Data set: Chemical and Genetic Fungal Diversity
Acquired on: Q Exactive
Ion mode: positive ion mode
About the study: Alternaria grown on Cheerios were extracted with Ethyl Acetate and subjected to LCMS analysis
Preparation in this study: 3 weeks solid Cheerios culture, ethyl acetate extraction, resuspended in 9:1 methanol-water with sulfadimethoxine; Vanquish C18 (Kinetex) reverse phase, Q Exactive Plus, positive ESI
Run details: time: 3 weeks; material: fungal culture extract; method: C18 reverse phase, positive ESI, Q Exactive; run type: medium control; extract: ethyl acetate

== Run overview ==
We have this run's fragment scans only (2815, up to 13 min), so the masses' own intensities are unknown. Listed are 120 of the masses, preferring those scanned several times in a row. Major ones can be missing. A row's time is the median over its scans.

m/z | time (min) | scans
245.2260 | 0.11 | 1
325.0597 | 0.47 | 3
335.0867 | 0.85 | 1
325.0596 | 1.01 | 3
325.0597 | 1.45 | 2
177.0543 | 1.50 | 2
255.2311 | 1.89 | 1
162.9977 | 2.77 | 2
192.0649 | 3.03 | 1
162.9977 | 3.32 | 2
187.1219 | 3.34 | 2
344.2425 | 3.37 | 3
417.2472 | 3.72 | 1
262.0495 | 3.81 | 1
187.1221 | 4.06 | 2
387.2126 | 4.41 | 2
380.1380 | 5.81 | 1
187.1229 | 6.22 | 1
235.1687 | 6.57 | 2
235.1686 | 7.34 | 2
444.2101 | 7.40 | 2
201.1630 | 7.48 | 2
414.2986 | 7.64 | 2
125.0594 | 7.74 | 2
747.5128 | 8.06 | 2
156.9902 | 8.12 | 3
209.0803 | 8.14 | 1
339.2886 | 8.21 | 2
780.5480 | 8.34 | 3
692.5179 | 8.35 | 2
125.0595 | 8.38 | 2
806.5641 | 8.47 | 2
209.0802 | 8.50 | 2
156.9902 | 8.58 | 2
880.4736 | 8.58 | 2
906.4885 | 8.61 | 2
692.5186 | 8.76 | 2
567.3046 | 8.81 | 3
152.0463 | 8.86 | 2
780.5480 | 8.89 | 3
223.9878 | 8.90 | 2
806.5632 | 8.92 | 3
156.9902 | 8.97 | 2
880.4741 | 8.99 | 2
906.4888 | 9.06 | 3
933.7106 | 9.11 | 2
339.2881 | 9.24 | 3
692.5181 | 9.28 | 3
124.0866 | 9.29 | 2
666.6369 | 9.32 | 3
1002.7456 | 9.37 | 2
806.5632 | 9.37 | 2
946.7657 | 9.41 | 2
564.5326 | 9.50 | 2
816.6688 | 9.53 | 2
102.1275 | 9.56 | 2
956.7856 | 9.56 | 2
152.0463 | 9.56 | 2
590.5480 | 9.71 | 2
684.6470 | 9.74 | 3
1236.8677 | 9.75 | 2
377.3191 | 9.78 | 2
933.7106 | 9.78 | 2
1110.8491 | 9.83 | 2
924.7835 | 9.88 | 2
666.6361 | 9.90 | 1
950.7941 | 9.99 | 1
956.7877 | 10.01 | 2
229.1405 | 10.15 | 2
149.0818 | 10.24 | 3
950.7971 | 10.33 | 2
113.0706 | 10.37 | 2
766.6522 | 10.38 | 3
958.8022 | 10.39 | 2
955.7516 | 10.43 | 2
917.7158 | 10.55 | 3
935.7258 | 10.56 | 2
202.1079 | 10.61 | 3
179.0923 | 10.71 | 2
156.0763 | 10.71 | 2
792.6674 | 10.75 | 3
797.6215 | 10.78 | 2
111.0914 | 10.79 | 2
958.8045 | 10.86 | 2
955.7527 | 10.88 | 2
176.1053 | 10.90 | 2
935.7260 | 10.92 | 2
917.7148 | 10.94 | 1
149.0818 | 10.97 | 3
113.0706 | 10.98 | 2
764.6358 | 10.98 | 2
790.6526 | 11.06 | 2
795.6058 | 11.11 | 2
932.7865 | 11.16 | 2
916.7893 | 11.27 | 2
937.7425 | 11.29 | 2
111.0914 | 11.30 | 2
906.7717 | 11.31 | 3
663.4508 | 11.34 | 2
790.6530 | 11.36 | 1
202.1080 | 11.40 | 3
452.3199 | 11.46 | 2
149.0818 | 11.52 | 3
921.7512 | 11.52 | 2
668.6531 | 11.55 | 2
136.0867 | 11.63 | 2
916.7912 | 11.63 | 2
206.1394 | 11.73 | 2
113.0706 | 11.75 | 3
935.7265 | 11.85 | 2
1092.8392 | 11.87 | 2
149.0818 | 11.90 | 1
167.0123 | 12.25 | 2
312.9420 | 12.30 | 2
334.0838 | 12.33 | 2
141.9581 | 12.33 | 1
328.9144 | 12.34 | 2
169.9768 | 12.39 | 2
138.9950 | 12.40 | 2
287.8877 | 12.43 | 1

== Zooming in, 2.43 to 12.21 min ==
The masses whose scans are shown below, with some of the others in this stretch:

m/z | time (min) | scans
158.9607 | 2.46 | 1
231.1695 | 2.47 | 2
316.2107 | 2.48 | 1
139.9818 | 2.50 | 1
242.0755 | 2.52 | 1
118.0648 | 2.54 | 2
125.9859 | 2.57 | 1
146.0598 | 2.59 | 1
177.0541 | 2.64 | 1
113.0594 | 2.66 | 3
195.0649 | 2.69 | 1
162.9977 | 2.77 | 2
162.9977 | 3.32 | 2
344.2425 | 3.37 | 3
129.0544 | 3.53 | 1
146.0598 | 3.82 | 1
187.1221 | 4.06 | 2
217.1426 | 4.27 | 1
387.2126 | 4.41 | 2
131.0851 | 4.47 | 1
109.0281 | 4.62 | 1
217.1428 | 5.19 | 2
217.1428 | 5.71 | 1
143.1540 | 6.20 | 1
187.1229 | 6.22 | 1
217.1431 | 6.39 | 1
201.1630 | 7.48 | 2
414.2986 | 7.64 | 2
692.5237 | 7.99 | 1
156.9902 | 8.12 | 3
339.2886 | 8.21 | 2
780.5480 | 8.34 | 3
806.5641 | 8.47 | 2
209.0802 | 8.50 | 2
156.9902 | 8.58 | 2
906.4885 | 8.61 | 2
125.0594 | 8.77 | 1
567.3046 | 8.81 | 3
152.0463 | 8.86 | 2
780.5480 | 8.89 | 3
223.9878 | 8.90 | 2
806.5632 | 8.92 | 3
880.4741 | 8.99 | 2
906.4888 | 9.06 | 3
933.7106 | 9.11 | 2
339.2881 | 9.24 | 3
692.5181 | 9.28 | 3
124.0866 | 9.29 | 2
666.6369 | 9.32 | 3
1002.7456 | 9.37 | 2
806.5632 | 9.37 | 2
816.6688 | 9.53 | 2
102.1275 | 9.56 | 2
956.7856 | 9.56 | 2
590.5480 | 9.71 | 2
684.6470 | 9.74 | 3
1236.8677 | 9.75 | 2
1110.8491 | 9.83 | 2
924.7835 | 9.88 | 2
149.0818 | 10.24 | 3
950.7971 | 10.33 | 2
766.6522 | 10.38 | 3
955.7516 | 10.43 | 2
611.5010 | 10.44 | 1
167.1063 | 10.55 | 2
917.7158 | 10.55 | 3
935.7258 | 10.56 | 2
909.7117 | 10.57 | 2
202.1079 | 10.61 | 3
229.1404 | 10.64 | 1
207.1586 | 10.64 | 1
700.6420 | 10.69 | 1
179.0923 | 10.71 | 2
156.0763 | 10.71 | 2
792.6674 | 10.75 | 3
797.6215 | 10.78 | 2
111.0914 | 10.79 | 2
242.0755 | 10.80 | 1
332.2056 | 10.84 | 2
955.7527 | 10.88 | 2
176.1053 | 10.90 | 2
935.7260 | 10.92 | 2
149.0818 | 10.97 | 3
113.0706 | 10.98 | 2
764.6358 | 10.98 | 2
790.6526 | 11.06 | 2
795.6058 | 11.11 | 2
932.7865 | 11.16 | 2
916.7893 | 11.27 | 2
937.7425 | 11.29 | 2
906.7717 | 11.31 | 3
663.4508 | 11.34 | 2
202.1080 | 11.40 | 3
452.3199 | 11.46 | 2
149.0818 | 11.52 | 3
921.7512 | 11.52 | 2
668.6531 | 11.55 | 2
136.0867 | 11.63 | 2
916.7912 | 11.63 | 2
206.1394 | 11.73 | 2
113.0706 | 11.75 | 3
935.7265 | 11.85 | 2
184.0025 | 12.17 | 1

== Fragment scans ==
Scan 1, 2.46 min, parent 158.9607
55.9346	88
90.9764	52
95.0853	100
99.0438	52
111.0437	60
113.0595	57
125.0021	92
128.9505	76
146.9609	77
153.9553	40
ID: Reads as iron adduct ion (FeC3H5NO3+).

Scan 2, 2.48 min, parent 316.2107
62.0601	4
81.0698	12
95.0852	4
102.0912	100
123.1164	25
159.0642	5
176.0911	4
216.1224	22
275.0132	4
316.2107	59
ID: Tentatively COC(=O)CCC(=O)OCCN1C(C)(C)CC(O)CC1(C)C (C16H29NO5, [M+H]+). Class: Fatty Acyls.
Chance of each structure for C16H29NO5 [M+H]+: COC(=O)CCC(=O)OCCN1C(C)(C)CC(O)CC1(C)C: 0.59 | C=C(CC(=O)OC)OOCCN1C(C)(C)CC(O)CC1(C)C: 0.07 | COC(=O)CCC(=O)OCCN1C(C)(C)CCC(O)C1(C)C: 0.05 | none of these: 0.29
Fragment ions: 62.0601 = C2H8NO+ | 81.0698 = C6H9+ | 102.0912 = C5H12NO+ | 123.1164 = C9H15+ | 159.0642 = C7H11O4+ | 176.0911 = C7H14NO4+ | 216.1224 = C10H18NO4+ | 316.2107 = C16H30NO5+ (precursor)

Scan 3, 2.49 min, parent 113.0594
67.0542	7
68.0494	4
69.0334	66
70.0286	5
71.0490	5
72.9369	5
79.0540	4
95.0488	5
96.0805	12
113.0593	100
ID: Tentatively (Hydroxyethyl)methacrylate, C=C(C)C(=O)OCCO (C6H10O3, [M+H-H2O]+).
Chance of each structure for C6H10O3 [M+H-H2O]+: (Hydroxyethyl)methacrylate, C=C(C)C(=O)OCCO: 0.66 | none of these: 0.34
Fragment ions: 67.0542 = C5H7+ (CH2O2 lost) | 69.0334 = C4H5O+ (C2H4O lost) | 71.0490 = C4H7O+ (C2H2O lost) | 95.0488 = C6H7O+ (H2O lost) | 113.0593 = C6H9O2+ (precursor)

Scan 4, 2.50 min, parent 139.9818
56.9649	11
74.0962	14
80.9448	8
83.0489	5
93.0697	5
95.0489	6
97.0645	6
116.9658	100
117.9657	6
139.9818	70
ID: Unassigned.

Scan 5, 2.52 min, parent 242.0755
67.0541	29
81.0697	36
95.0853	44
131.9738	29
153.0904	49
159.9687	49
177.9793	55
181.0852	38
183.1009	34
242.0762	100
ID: No confident match or formula.

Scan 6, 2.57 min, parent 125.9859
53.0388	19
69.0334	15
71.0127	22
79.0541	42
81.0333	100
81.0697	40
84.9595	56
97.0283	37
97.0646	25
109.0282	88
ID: Unknown.

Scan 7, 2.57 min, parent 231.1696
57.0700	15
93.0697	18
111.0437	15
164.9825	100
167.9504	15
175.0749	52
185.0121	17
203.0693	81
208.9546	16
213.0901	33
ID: Ion formula C11H23N2O3+; adduct and structure open. A better scan would help confirm this.

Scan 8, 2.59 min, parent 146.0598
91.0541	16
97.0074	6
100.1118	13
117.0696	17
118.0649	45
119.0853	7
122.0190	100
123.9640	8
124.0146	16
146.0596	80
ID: Tentative composition C9H8NO+. Some main peaks are unassigned, so the spectrum may be mixed.

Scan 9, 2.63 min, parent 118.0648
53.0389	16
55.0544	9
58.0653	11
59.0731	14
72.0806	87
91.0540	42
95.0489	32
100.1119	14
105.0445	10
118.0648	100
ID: Tentative composition C8H8N+.

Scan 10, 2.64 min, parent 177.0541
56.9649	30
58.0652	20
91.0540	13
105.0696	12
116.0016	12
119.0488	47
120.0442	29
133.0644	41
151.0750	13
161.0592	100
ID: Ion formula C10H9O3+; adduct and structure open. A better scan would help confirm this.

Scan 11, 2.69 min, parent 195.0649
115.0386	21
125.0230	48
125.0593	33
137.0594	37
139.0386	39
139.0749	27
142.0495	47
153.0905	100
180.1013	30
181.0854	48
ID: Ion C10H11O4+, likely [M+H]+ of C10H10O4; structure open.
Fragment ions: 115.0386 = C5H7O3+ (C5H4O lost) | 125.0230 = C6H5O3+ (C4H6O lost) | 125.0593 = C7H9O2+ (C3H2O2 lost) | 137.0594 = C8H9O2+ (C2H2O2 lost) | 139.0386 = C7H7O3+ (C3H4O lost) | 139.0749 = C8H11O2+ (C2O2 lost)

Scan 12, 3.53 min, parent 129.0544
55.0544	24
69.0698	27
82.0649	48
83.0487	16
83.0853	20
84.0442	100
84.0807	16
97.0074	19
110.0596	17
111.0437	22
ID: Losses from the precursor: H2O to 111.0437, CH2O2 to 83.0487, C2H2O3 to 55.0544. Small ions: 111.0437 C6H7O2+, 84.0442 C4H6NO+, 83.0487 C5H7O+, 69.0698 C5H9+, 55.0544 C4H7+. Possible markers: 84.0442 (glutamate or glutamine fragment).

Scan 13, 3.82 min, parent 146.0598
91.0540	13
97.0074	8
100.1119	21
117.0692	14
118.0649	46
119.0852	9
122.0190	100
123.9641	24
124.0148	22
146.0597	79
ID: Tentative composition C9H8NO+. A better scan would help confirm this. Some main peaks are unassigned, so the spectrum may be mixed.

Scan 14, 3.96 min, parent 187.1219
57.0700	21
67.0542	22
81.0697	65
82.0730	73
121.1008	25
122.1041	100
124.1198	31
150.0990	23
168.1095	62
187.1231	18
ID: Small ions: 81.0697 C6H9+, 67.0542 C5H7+, 57.0700 C4H9+.

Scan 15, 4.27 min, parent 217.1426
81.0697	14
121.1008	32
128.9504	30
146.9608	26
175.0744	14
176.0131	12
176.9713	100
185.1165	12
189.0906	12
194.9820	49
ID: Ion formula C11H21O4+; adduct and structure open. A better scan would help confirm this. Some main peaks are unassigned, so the spectrum may be mixed.

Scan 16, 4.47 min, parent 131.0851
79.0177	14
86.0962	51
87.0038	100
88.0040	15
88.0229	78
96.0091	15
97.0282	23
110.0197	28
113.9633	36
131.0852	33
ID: Unassigned.

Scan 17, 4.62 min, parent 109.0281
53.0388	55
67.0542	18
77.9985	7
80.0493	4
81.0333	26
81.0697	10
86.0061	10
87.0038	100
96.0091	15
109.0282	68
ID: Ion formula C6H5O2+; adduct and structure open.

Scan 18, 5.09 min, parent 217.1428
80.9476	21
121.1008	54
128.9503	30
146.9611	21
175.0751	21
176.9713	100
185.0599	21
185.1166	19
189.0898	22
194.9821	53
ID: Ion formula C11H21O4+; adduct and structure open. A better scan would help confirm this.

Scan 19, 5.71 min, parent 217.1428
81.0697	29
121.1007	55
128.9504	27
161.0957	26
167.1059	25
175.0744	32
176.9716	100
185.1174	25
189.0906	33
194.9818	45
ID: Ion formula C11H21O4+; adduct and structure open. A better scan would help confirm this.

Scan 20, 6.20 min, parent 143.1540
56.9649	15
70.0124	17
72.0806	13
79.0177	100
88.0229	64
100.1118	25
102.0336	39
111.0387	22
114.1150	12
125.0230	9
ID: Ion formula C8H19N2+; adduct and structure open. A better scan would help confirm this. Some main peaks are unassigned, so the spectrum may be mixed.

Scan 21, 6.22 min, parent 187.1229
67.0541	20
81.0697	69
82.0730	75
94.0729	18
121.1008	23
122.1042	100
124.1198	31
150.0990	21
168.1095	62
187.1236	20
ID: Small ions: 81.0697 C6H9+, 67.0541 C5H7+.

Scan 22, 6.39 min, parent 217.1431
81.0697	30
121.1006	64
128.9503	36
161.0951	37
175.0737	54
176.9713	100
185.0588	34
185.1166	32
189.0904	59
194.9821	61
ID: Ion formula C11H21O4+; adduct and structure open. A better scan would help confirm this.

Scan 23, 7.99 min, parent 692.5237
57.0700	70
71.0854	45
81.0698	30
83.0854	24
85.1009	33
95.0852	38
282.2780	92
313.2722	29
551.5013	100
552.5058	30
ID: Likely the lipid PE 32:0 (C37H74NO8P, [M+H]+).
Fragment ions: 57.0700 = C4H9+ | 71.0854 = C5H11+ | 81.0698 = C6H9+ | 83.0854 = C6H11+ | 85.1009 = C6H13+ | 95.0852 = C7H11+ | 282.2780 = C18H36NO+ | 313.2722 = C19H37O3+ | 551.5013 = C35H67O4+

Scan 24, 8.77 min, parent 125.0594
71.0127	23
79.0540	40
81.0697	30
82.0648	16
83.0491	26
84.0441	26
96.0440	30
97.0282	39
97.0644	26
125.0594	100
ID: Losses from the precursor: CO to 97.0644, C2H4 to 97.0282, CO2 to 81.0697, CH2O2 to 79.0540. Small ions: 97.0644 C6H9O+, 97.0282 C5H5O2+, 96.0440 C5H6NO+, 84.0441 C4H6NO+, 83.0491 C5H7O+, 81.0697 C6H9+, 79.0540 C6H7+, 71.0127 C3H3O2+. Possible markers: 84.0441 (glutamate or glutamine fragment).

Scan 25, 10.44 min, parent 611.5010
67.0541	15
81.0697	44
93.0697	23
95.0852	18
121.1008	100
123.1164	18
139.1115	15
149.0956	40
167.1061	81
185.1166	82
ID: Candidate ion formulas, none certain: C40H67O4+, score 0.80. If right, neutral C40H66O4, [M+H]+. Under C40H67O4+: peaks explained: 185.1166 C10H17O3+, 167.1061 C10H15O2+, 149.0956 C10H13O+, 139.1115 C9H15O+, 123.1164 C9H15+, 95.0852 C7H11+, 93.0697 C7H9+, 81.0697 C6H9+, 67.0541 C5H7+.

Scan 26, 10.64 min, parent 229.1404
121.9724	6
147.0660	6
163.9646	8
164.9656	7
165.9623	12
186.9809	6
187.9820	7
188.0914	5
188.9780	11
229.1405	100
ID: Tentative composition C10H22NaO4+. Another ion of the same compound would help confirm this.

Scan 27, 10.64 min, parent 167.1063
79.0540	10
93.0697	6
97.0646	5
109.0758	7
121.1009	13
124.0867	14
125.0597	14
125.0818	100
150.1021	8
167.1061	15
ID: Ion C10H15O2+, likely [M+H]+ of C10H14O2; structure open.

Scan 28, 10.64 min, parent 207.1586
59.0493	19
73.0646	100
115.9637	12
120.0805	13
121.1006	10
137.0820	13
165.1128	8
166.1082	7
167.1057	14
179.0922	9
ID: Candidate ion formulas, none certain: C10H23O4+, score 0.25. Small ions: 165.1128 C8H13N4+, 137.0820 C6H9N4+, 120.0805 C8H10N+, 73.0646 C4H9O+, 59.0493 C3H7O+.

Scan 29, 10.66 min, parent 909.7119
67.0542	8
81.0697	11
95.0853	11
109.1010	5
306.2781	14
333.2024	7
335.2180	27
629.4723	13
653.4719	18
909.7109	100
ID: Tentative composition C55H98NaO8+.
Fragment ions: 67.0542 = C5H7+ | 81.0697 = C6H9+ | 95.0853 = C7H11+ | 109.1010 = C8H13+ | 333.2024 = C18H30NaO4+ | 335.2180 = C18H32NaO4+ | 629.4723 = C37H66NaO6+ | 653.4719 = C39H66NaO6+ | 909.7109 = C55H98NaO8+ (precursor)

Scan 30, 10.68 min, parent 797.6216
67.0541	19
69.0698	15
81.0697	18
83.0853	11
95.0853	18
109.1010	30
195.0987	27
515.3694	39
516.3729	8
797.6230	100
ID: Tentative composition C48H86NaO7+. Class: Glycerolipids.
Fragment ions: 67.0541 = C5H7+ | 69.0698 = C5H9+ | 81.0697 = C6H9+ | 83.0853 = C6H11+ | 95.0853 = C7H11+ | 109.1010 = C8H13+ | 195.0987 = C9H16NaO3+ | 515.3694 = C30H52NaO5+ | 797.6230 = C48H86NaO7+ (precursor)

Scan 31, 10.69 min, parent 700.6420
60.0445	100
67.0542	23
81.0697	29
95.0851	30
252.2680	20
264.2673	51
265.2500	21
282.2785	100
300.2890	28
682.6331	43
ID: Ion C42H86NO6+, likely [M+H]+ of C42H85NO6; structure open. Class: Sphingolipids.
Fragment ions: 60.0445 = C2H6NO+ | 67.0542 = C5H7+ | 81.0697 = C6H9+ | 95.0851 = C7H11+ | 252.2680 = C17H34N+ | 264.2673 = C18H34N+ | 282.2785 = C18H36NO+ | 300.2890 = C18H38NO2+ | 682.6331 = C42H84NO5+ (H2O lost)

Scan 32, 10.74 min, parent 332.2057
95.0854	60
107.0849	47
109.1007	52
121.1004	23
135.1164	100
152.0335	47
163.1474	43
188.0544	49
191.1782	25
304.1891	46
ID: Tentative composition C16H30NO6+. A better scan would help confirm this.
Fragment ions: 95.0854 = C7H11+ | 107.0849 = C8H11+ | 109.1007 = C8H13+ | 135.1164 = C10H15+ | 152.0335 = C7H6NO3+ | 163.1474 = C12H19+ | 188.0544 = C7H10NO5+ | 191.1782 = C14H23+

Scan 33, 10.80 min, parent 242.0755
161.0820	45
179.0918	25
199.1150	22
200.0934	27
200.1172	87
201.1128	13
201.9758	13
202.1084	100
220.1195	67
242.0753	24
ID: No confident match or formula.

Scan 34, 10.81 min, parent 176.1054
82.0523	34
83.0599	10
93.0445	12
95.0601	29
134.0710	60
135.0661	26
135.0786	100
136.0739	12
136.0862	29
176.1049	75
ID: Small ions: 136.0862 C7H10N3+, 135.0661 C6H7N4+, 134.0710 C7H8N3+.

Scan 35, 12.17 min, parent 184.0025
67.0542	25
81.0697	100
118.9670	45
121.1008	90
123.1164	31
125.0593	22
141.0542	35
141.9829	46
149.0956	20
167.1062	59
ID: Unassigned.

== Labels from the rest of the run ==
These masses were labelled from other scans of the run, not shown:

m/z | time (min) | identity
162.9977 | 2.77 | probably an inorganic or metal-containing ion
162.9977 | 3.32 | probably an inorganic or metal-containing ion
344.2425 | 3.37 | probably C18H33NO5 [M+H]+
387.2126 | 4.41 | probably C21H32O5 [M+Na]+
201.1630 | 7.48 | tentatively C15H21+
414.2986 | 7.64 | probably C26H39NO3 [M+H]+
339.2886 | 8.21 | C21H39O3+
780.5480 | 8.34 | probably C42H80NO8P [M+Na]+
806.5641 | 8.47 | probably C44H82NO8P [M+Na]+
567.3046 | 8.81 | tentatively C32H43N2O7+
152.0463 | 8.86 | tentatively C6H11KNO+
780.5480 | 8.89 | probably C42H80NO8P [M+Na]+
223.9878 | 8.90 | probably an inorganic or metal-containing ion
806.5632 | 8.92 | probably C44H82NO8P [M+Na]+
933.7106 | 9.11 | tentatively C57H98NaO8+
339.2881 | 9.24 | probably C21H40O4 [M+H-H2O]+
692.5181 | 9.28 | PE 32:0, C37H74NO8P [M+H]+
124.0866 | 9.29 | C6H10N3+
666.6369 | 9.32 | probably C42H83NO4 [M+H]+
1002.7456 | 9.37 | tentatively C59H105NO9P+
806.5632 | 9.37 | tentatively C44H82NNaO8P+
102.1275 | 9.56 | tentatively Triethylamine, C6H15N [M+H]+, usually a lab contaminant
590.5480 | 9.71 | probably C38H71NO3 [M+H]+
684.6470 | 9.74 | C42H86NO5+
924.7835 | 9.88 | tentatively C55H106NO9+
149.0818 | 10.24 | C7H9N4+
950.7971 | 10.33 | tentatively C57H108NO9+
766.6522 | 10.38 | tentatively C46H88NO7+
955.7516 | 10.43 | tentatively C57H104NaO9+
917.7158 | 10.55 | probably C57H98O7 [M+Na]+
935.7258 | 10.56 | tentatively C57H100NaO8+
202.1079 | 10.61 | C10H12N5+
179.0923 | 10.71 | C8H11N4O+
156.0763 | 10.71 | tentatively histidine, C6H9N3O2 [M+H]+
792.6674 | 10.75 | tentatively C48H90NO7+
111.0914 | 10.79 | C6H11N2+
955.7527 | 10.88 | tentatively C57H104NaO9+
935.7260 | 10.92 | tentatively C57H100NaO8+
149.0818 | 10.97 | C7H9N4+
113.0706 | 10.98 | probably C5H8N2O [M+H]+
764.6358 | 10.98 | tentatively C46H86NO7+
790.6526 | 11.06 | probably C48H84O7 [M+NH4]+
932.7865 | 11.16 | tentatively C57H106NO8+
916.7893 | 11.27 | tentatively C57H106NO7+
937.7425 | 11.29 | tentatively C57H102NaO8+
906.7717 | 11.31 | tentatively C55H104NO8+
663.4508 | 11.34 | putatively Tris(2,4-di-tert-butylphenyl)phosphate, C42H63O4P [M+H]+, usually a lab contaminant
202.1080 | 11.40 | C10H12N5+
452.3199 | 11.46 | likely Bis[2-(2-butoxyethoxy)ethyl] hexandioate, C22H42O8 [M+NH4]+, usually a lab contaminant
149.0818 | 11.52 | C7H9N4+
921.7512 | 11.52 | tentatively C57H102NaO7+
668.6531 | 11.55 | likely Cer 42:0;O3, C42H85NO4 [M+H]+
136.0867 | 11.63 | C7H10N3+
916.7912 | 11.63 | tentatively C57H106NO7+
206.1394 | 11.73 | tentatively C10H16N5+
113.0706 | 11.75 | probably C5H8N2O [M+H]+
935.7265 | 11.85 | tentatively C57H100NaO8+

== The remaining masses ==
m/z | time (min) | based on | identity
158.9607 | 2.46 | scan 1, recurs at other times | probably an iron adduct ion (perhaps background, or a peak's tail)
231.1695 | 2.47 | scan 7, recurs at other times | probably C11H23N2O3+ (perhaps background, or a peak's tail)
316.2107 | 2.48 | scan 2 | tentatively COC(=O)CCC(=O)OCCN1C(C)(C)CC(O)CC1(C)C, C16H29NO5 [M+H]+, usually a lab contaminant
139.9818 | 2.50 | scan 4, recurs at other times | no label (perhaps background, or a peak's tail)
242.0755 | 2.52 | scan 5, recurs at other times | no label (perhaps background, or a peak's tail)
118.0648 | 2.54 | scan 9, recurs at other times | tentatively C8H8N+ (perhaps background, or a peak's tail)
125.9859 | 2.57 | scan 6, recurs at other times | no label (perhaps background, or a peak's tail)
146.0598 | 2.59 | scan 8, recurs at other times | tentatively C9H8NO+ (the spectrum may be mixed) (perhaps background, or a peak's tail)
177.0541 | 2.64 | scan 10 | probably C10H9O3+
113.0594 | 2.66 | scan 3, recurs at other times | tentatively (Hydroxyethyl)methacrylate, C6H10O3 [M+H-H2O]+, usually a lab contaminant (perhaps background, or a peak's tail)
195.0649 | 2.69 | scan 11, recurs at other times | probably C10H10O4 [M+H]+ (perhaps background, or a peak's tail)
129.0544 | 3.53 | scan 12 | no label
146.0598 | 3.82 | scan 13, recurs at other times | tentatively C9H8NO+ (the spectrum may be mixed) (perhaps background, or a peak's tail)
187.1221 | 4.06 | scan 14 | no label
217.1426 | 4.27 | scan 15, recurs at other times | probably C11H21O4+ (the spectrum may be mixed) (perhaps background, or a peak's tail)
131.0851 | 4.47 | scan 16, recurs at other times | no label (perhaps background, or a peak's tail)
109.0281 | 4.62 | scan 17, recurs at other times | probably C6H5O2+ (perhaps background, or a peak's tail)
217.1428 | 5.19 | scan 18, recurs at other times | probably C11H21O4+ (perhaps background, or a peak's tail)
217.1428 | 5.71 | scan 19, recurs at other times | probably C11H21O4+ (perhaps background, or a peak's tail)
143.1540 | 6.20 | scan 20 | probably C8H19N2+ (the spectrum may be mixed)
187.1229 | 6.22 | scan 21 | no label
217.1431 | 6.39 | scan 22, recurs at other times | probably C11H21O4+ (perhaps background, or a peak's tail)
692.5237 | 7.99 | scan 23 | likely PE 32:0, C37H74NO8P [M+H]+
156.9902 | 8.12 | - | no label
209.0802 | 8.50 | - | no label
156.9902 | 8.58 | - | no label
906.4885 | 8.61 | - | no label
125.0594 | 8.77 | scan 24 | no label
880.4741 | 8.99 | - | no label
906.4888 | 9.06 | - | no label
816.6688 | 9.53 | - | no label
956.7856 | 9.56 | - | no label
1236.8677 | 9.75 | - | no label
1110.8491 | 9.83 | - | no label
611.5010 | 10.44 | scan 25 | no label
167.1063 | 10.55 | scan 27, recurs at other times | probably C10H14O2 [M+H]+ (perhaps background, or a peak's tail)
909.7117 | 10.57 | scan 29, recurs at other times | tentatively C55H98NaO8+ (perhaps background, or a peak's tail)
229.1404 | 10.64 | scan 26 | tentatively C10H22NaO4+
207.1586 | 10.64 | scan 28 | no label
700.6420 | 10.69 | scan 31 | probably C42H85NO6 [M+H]+
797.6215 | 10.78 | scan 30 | tentatively C48H86NaO7+
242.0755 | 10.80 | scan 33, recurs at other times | no label (perhaps background, or a peak's tail)
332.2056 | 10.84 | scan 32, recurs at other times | tentatively C16H30NO6+ (perhaps background, or a peak's tail)
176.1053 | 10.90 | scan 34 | no label
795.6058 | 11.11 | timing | probably [M+Na]+ of the molecule that gives 790.6526 (C48H84O7)
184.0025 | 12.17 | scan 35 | no label

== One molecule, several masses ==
- At 11.06 min, 2 masses probably come from one molecule, C48H84O7: 790.6526 [M+NH4]+ and 795.6058 [M+Na]+.